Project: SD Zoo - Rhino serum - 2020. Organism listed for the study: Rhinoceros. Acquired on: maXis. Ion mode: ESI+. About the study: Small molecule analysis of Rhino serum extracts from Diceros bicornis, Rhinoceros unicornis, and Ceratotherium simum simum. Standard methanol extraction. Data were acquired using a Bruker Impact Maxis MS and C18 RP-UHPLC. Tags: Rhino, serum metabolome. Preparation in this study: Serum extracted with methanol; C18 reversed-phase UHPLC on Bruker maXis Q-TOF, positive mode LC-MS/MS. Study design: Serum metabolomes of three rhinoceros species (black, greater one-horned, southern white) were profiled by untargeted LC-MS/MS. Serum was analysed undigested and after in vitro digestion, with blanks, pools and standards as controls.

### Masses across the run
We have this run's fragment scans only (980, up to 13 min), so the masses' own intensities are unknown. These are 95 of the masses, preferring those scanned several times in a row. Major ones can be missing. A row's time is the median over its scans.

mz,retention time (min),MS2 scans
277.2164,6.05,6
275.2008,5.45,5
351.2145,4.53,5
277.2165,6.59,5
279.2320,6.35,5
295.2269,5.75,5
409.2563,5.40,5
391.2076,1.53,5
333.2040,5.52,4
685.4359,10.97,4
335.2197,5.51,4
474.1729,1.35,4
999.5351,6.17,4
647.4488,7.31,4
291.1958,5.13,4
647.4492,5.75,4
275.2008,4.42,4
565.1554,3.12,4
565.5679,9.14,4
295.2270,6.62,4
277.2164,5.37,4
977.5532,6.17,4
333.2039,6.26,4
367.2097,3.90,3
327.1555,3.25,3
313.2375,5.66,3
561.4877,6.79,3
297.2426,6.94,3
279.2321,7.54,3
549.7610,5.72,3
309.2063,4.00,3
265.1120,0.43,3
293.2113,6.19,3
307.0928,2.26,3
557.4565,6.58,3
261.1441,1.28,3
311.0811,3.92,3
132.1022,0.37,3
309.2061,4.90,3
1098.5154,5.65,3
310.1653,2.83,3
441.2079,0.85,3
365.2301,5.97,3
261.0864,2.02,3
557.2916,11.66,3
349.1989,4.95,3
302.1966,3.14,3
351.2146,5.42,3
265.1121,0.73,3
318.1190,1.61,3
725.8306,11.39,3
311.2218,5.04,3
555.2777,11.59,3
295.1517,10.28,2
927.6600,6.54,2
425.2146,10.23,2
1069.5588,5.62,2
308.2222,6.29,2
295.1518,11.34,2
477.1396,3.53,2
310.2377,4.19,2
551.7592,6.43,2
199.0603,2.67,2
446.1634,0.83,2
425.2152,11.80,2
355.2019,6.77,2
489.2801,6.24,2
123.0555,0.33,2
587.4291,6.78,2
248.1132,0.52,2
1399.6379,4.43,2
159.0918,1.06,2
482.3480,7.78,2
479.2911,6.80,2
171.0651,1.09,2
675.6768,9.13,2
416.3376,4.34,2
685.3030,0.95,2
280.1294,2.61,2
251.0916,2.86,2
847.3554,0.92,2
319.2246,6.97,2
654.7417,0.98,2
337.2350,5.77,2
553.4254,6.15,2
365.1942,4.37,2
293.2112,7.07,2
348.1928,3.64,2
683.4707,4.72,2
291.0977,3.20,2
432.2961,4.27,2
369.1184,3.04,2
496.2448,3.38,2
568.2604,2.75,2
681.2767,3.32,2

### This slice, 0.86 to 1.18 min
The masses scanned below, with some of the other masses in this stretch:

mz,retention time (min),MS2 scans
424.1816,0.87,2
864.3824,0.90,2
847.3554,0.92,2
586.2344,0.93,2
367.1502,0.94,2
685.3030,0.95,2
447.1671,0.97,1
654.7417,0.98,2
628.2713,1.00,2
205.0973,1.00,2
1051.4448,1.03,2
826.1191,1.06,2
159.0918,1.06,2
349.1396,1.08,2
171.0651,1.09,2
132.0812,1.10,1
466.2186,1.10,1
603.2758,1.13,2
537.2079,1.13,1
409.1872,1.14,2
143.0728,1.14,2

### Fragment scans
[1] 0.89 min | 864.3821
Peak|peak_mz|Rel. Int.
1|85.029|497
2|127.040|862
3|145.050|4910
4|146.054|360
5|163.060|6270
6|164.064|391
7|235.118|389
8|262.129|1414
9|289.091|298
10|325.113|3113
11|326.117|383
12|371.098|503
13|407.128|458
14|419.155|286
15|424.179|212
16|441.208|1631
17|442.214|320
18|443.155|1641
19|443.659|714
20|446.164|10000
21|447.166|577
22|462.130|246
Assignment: Ion C34H62N3O22+, likely [2M+NH4]+ of C17H29NO11; structure open. Likely class: Organooxygen compounds. Another ion of the same compound would help confirm this.
Fragment ions:
- 85.029 C4H5O2+
- 127.040 C6H7O3+
- 145.050 C6H9O4+
- 163.060 C6H11O5+
- 262.129 C11H20NO6+
- 325.113 C12H21O10+
- 371.098 C16H19O10+
- 441.208 C29H29O4+
- 446.164 C14H28N3O13+

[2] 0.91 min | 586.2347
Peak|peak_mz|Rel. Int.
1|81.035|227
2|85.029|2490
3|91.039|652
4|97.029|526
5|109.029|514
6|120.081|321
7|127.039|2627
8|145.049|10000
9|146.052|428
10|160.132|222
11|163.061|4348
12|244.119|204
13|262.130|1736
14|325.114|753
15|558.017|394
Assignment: Composition C23H40NO16+; not identified further. Likely class: Organooxygen compounds.
Fragment ions:
- 85.029 C4H5O2+
- 91.039 C3H7O3+
- 97.029 C5H5O2+
- 109.029 C6H5O2+
- 127.039 C6H7O3+
- 145.049 C6H9O4+
- 163.061 C6H11O5+
- 262.130 C11H20NO6+
- 325.114 C12H21O10+

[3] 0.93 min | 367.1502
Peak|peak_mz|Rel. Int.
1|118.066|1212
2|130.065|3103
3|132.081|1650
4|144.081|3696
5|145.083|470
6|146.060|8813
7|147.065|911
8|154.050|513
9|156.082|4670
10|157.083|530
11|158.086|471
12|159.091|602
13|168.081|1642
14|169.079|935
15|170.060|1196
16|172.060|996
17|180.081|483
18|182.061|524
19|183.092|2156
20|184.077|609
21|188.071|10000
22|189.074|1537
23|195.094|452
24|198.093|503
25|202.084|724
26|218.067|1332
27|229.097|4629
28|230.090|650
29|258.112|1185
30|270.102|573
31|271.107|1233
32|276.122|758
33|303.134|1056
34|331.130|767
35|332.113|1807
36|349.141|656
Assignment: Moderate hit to 1-beta-D-Glucopyranosyl-L-tryptophan, C1(O)C(O)C(CO)OC(n2cc(CC(N)C(=O)O)c3ccccc32)C1O; C17H22N2O7 as [M+H]+. The formula is firmer than the structure. (Nucleoside and nucleotide analogues).
Fragment ions:
- 118.066 C8H8N+
- 130.065 C9H8N+
- 132.081 C9H10N+
- 144.081 C10H10N+
- 146.060 C9H8NO+
- 154.050 C7H8NO3+
- 156.082 C11H10N+
- 159.091 C10H11N2+
- 168.081 C12H10N+
- 170.060 C11H8NO+
- 172.060 C7H10NO4+
- 180.081 C13H10N+
- 182.061 C12H8NO+
- 183.092 C12H11N2+
- 184.077 C12H10NO+
- 188.071 C11H10NO2+
- 198.093 C13H12NO+
- 218.067 C8H12NO6+
- 229.097 C13H13N2O2+
- 303.134 C16H19N2O4+ loss of CH2O2 + H2O
- 332.113 C17H18NO6+ loss of H2O + NH3

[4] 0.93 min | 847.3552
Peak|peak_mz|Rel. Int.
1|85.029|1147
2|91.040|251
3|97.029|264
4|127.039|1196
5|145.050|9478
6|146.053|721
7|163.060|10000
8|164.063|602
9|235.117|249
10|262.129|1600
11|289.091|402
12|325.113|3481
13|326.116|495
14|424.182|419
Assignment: Elutes with scan 1, and the two masses fit one molecule, C17H29NO11, as [2M+NH4]+ there and [2M+H]+ here. So this ion is probably C34H59N2O22+.
Fragment ions:
- 85.029 C4H5O2+
- 127.039 C6H7O3+
- 145.050 C6H9O4+
- 163.060 C6H11O5+
- 262.129 C11H20NO6+
- 424.182 C17H30NO11+

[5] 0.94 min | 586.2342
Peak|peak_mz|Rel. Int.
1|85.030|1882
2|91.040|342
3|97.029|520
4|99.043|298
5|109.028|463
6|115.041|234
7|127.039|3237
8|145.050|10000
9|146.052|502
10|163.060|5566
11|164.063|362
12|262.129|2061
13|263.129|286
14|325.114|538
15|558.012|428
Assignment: Composition C23H40NO16+; not identified further. Likely class: Organooxygen compounds.
Fragment ions:
- 97.029 C5H5O2+
- 109.028 C6H5O2+
- 127.039 C6H7O3+
- 145.050 C6H9O4+
- 163.060 C6H11O5+
- 262.129 C11H20NO6+
- 325.114 C12H21O10+

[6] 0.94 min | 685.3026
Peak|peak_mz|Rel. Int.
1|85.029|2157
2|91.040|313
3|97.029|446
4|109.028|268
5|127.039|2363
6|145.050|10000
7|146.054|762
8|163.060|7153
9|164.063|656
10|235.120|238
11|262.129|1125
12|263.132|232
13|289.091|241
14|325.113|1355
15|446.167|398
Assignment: Low-mass fragments fit 163.060 C6H11O5+, 145.050 C6H9O4+, 127.039 C6H7O3+, 85.029 C4H5O2+. Commonly read as 163.060 (hexose oxonium), though other structures fit.

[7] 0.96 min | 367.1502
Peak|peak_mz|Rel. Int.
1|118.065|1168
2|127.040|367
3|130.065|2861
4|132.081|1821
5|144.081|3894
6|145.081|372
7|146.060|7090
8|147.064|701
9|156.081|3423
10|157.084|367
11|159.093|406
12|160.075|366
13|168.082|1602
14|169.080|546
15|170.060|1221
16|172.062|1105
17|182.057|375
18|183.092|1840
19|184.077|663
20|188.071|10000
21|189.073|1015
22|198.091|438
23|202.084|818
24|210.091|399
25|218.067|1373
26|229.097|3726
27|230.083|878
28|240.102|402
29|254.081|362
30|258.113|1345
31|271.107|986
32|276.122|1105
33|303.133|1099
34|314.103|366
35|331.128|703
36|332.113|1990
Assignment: Level 2: 1-beta-D-Glucopyranosyl-L-tryptophan | C17H22N2O7 | [M+H]+ | NC(Cc1cn(C2OC(CO)C(O)C(O)C2O)c2ccccc12)C(=O)O A positional isomer or stereoisomer could give the same spectrum. (Nucleoside and nucleotide analogues).
Fragment ions:
- 118.065 C8H8N+
- 130.065 C9H8N+ indolylmethyl (quinolinium)
- 132.081 C9H10N+
- 144.081 C10H10N+
- 146.060 C9H8NO+
- 156.081 C11H10N+
- 159.093 C10H11N2+ tryptophan immonium
- 160.075 C10H10NO+
- 168.082 C12H10N+
- 170.060 C11H8NO+
- 183.092 C12H11N2+
- 184.077 C12H10NO+
- 188.071 C11H10NO2+
- 198.091 C13H12NO+
- 218.067 C8H12NO6+
- 229.097 C13H13N2O2+
- 258.113 C15H16NO3+
- 303.133 C13H21NO7+•
- 314.103 C17H16NO5+ loss of 2 H2O + NH3
- 332.113 C17H18NO6+ loss of H2O + NH3

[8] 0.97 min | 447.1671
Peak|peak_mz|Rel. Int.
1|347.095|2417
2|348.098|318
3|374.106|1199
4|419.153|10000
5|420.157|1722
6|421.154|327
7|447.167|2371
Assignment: Ion C17H29NNaO11+, likely [M+Na]+ of C17H29NO11; structure open. The selected precursor is its M+1 isotope peak.

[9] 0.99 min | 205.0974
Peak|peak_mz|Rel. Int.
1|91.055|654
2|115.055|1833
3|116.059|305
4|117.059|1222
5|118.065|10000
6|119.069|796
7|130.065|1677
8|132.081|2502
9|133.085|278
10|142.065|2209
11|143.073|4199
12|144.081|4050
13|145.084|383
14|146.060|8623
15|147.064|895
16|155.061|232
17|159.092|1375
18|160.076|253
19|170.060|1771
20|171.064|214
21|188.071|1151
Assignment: Putatively Tryptophan (C11H12N2O2, [M+H]+): NC(Cc1c[nH]c2ccccc12)C(=O)O Stereochemistry is not determined. (Organoheterocyclic compounds > Indoles and derivatives).
Fragment ions:
- 91.055 C7H7+
- 115.055 C9H7+ loss of C2H6N2O2
- 118.065 C8H8N+ (*c1c[nH]c2ccccc12)
- 130.065 C9H8N+ indolylmethyl (quinolinium)
- 132.081 C9H10N+ (*Cc1c[nH]c2ccccc12)
- 142.065 C10H8N+ loss of CH5NO2
- 143.073 C10H9N+•
- 144.081 C10H10N+ loss of CH3NO2
- 146.060 C9H8NO+ loss of C2H5NO
- 159.092 C10H11N2+ tryptophan immonium
- 170.060 C11H8NO+ loss of H2O + NH3
- 188.071 C11H10NO2+ loss of NH3

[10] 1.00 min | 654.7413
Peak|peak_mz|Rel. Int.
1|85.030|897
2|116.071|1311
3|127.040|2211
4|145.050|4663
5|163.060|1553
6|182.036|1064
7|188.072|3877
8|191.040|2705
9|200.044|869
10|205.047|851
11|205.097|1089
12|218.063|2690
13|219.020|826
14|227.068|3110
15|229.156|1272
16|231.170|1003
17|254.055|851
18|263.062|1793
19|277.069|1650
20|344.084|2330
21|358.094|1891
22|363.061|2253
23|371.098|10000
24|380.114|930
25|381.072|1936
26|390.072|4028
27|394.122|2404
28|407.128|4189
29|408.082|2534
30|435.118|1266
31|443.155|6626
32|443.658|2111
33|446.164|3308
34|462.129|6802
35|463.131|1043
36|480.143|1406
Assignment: Low-mass fragments fit 163.060 C6H11O5+, 116.071 C5H10NO2+. Commonly read as 163.060 (hexose oxonium), though other structures fit.

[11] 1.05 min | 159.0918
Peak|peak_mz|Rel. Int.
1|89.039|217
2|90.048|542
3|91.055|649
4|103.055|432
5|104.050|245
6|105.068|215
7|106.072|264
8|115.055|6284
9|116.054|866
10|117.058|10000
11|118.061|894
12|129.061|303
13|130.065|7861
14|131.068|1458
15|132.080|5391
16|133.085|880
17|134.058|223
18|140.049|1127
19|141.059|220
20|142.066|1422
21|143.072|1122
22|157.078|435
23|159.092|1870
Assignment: Ion C10H11N2+, likely [M+H]+ of C10H10N2; structure open. Likely class: Indoles and derivatives.
Fragment ions:
- 91.055 C7H7+ loss of C3H4N2
- 103.055 C8H7+ loss of C2H4N2
- 115.055 C9H7+ loss of CH4N2
- 117.058 C8H7N+•
- 130.065 C9H8N+ loss of CH3N
- 132.080 C9H10N+ loss of HCN
- 142.066 C10H8N+ loss of NH3
- 159.092 precursor
Chance of each structure for C10H10N2 [M+H]+:
- 39% 1,2,3,4-tetrahydropyrrolo[2,3-b]indole, c1ccc2c3c([nH]c2c1)NCC3
- 10% 3-(aziridin-2-yl)-1H-indole, c1ccc2c(C3CN3)c[nH]c2c1
- 6% 2-(1H-indol-3-yl)ethanimine, N=CCc1c[nH]c2ccccc12
- 45% none of these

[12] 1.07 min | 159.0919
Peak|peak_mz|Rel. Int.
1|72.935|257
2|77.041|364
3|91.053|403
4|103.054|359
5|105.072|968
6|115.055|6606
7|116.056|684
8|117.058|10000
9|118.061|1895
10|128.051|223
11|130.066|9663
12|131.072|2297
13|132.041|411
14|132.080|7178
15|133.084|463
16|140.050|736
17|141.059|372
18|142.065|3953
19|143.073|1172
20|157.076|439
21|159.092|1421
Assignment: Ion C10H11N2+, likely [M+H]+ of C10H10N2; structure open. Likely class: Indoles and derivatives.
Fragment ions:
- 115.055 C9H7+ loss of CH4N2
- 117.058 C8H7N+•
- 130.066 C9H8N+ loss of CH3N
- 132.080 C9H10N+ loss of HCN
- 142.065 C10H8N+ loss of NH3
- 143.073 C10H9N+•
- 159.092 precursor
Chance of each structure for C10H10N2 [M+H]+:
- 39% 1,2,3,4-tetrahydropyrrolo[2,3-b]indole, c1ccc2c3c([nH]c2c1)NCC3
- 10% 3-(aziridin-2-yl)-1H-indole, c1ccc2c(C3CN3)c[nH]c2c1
- 6% 2-(1H-indol-3-yl)ethanimine, N=CCc1c[nH]c2ccccc12
- 45% none of these

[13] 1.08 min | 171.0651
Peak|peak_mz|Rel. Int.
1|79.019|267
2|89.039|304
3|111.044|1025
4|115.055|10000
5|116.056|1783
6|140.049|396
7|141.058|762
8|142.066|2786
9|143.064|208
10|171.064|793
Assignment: Neutral losses: C2H4O2 to 111.044. Low-mass fragments fit 111.044 C6H7O2+.

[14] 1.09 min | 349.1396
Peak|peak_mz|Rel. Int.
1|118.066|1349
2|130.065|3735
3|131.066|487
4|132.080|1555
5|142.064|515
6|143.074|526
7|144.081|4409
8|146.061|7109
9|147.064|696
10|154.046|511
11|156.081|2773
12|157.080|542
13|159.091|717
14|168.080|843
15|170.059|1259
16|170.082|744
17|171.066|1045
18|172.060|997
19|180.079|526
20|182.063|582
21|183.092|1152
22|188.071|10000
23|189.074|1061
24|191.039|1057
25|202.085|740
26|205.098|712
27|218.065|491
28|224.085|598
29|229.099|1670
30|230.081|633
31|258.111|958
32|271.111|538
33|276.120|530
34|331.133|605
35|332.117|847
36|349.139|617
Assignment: Ion C17H21N2O6+, likely [M+H]+ of C17H20N2O6; structure open.
Fragment ions:
- 118.066 C8H8N+
- 130.065 C9H8N+
- 144.081 C10H10N+
- 146.061 C9H8NO+
- 156.081 C11H10N+
- 159.091 C10H11N2+
- 170.059 C8H10O4+•
- 170.082 C8H12NO3+
- 171.066 C8H11O4+
- 172.060 C7H10NO4+
- 183.092 C12H11N2+
- 188.071 C11H10NO2+
- 205.098 C11H13N2O2+
- 349.139 precursor

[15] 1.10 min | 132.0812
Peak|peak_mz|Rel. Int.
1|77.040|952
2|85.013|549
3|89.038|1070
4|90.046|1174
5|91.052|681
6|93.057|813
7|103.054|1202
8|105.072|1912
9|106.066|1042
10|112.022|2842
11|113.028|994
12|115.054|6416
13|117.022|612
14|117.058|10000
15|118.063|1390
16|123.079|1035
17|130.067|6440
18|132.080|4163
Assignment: Composition C9H10N+; not identified further. Possibly formed in the source.
Fragment ions:
- 77.040 C6H5+ loss of C3H5N
- 90.046 C7H6+•
- 103.054 C8H7+ loss of CH3N
- 106.066 C7H8N+ loss of C2H2
- 115.054 C9H7+ loss of NH3
- 117.058 C8H7N+•
- 132.080 precursor

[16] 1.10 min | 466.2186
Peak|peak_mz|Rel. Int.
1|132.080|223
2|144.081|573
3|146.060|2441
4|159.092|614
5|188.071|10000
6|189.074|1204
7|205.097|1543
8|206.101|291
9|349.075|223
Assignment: Ranked ion formulas (unconfirmed): C22H32N3O8+, score 0.41. Low-mass fragments fit 159.092 C10H11N2+, 144.081 C10H10N+.

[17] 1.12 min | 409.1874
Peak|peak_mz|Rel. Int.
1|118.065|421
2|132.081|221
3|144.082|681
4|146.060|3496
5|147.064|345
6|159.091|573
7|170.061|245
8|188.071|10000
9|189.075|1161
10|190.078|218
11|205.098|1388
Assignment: Composition C22H25N4O4+; not identified further. Likely class: Indoles and derivatives.
Fragment ions:
- 118.065 C8H8N+
- 144.082 C10H10N+
- 146.060 C9H8NO+
- 159.091 C10H11N2+
- 188.071 C11H10NO2+
- 205.098 C11H13N2O2+

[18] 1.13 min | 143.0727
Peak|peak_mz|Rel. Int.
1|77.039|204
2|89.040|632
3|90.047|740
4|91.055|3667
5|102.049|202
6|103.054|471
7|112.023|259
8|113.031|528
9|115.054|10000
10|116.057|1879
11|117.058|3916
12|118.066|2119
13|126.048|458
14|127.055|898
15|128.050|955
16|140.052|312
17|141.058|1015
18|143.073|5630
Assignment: Low-mass fragments fit 128.050 C9H6N+, 127.055 C10H7+, 115.054 C9H7+, 91.055 C7H7+. Commonly read as 91.055 (benzyl or tropylium), though other structures fit.

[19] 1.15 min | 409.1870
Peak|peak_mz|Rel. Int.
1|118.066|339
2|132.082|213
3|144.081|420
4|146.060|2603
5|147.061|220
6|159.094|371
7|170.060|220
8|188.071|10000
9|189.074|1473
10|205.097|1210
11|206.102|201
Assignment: Composition C22H25N4O4+; not identified further. Likely class: Indoles and derivatives.
Fragment ions:
- 144.081 C10H10N+
- 146.060 C9H8NO+
- 188.071 C11H10NO2+

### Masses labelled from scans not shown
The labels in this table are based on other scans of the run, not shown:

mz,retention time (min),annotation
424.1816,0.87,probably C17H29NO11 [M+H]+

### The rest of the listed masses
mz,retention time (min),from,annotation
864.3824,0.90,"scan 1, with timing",probably [2M+NH4]+ of the molecule that gives 424.1816 (C17H29NO11)
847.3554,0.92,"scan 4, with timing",probably [2M+H]+ of the molecule that gives 424.1816 (C17H29NO11)
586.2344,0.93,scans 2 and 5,C23H40NO16+
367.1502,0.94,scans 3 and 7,"putatively 1-beta-D-Glucopyranosyl-L-tryptophan, C17H22N2O7 [M+H]+"
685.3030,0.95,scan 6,unassigned
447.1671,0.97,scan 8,perhaps an isotope peak of C17H29NNaO11+
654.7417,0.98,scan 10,unassigned
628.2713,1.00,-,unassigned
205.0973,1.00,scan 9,"putatively Tryptophan, C11H12N2O2 [M+H]+"
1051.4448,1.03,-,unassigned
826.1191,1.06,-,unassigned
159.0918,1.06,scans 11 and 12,probably C10H10N2 [M+H]+
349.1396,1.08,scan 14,probably C17H20N2O6 [M+H]+
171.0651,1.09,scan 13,unassigned
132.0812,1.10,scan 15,probably C9H10N+
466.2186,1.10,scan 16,unassigned
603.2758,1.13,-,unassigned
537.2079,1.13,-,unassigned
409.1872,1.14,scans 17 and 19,C22H25N4O4+
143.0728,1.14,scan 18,unassigned

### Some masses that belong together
- At 0.87 min, 3 masses probably come from one molecule, C17H29NO11: 424.1816 [M+H]+, 847.3554 [2M+H]+ and 864.3824 [2M+NH4]+.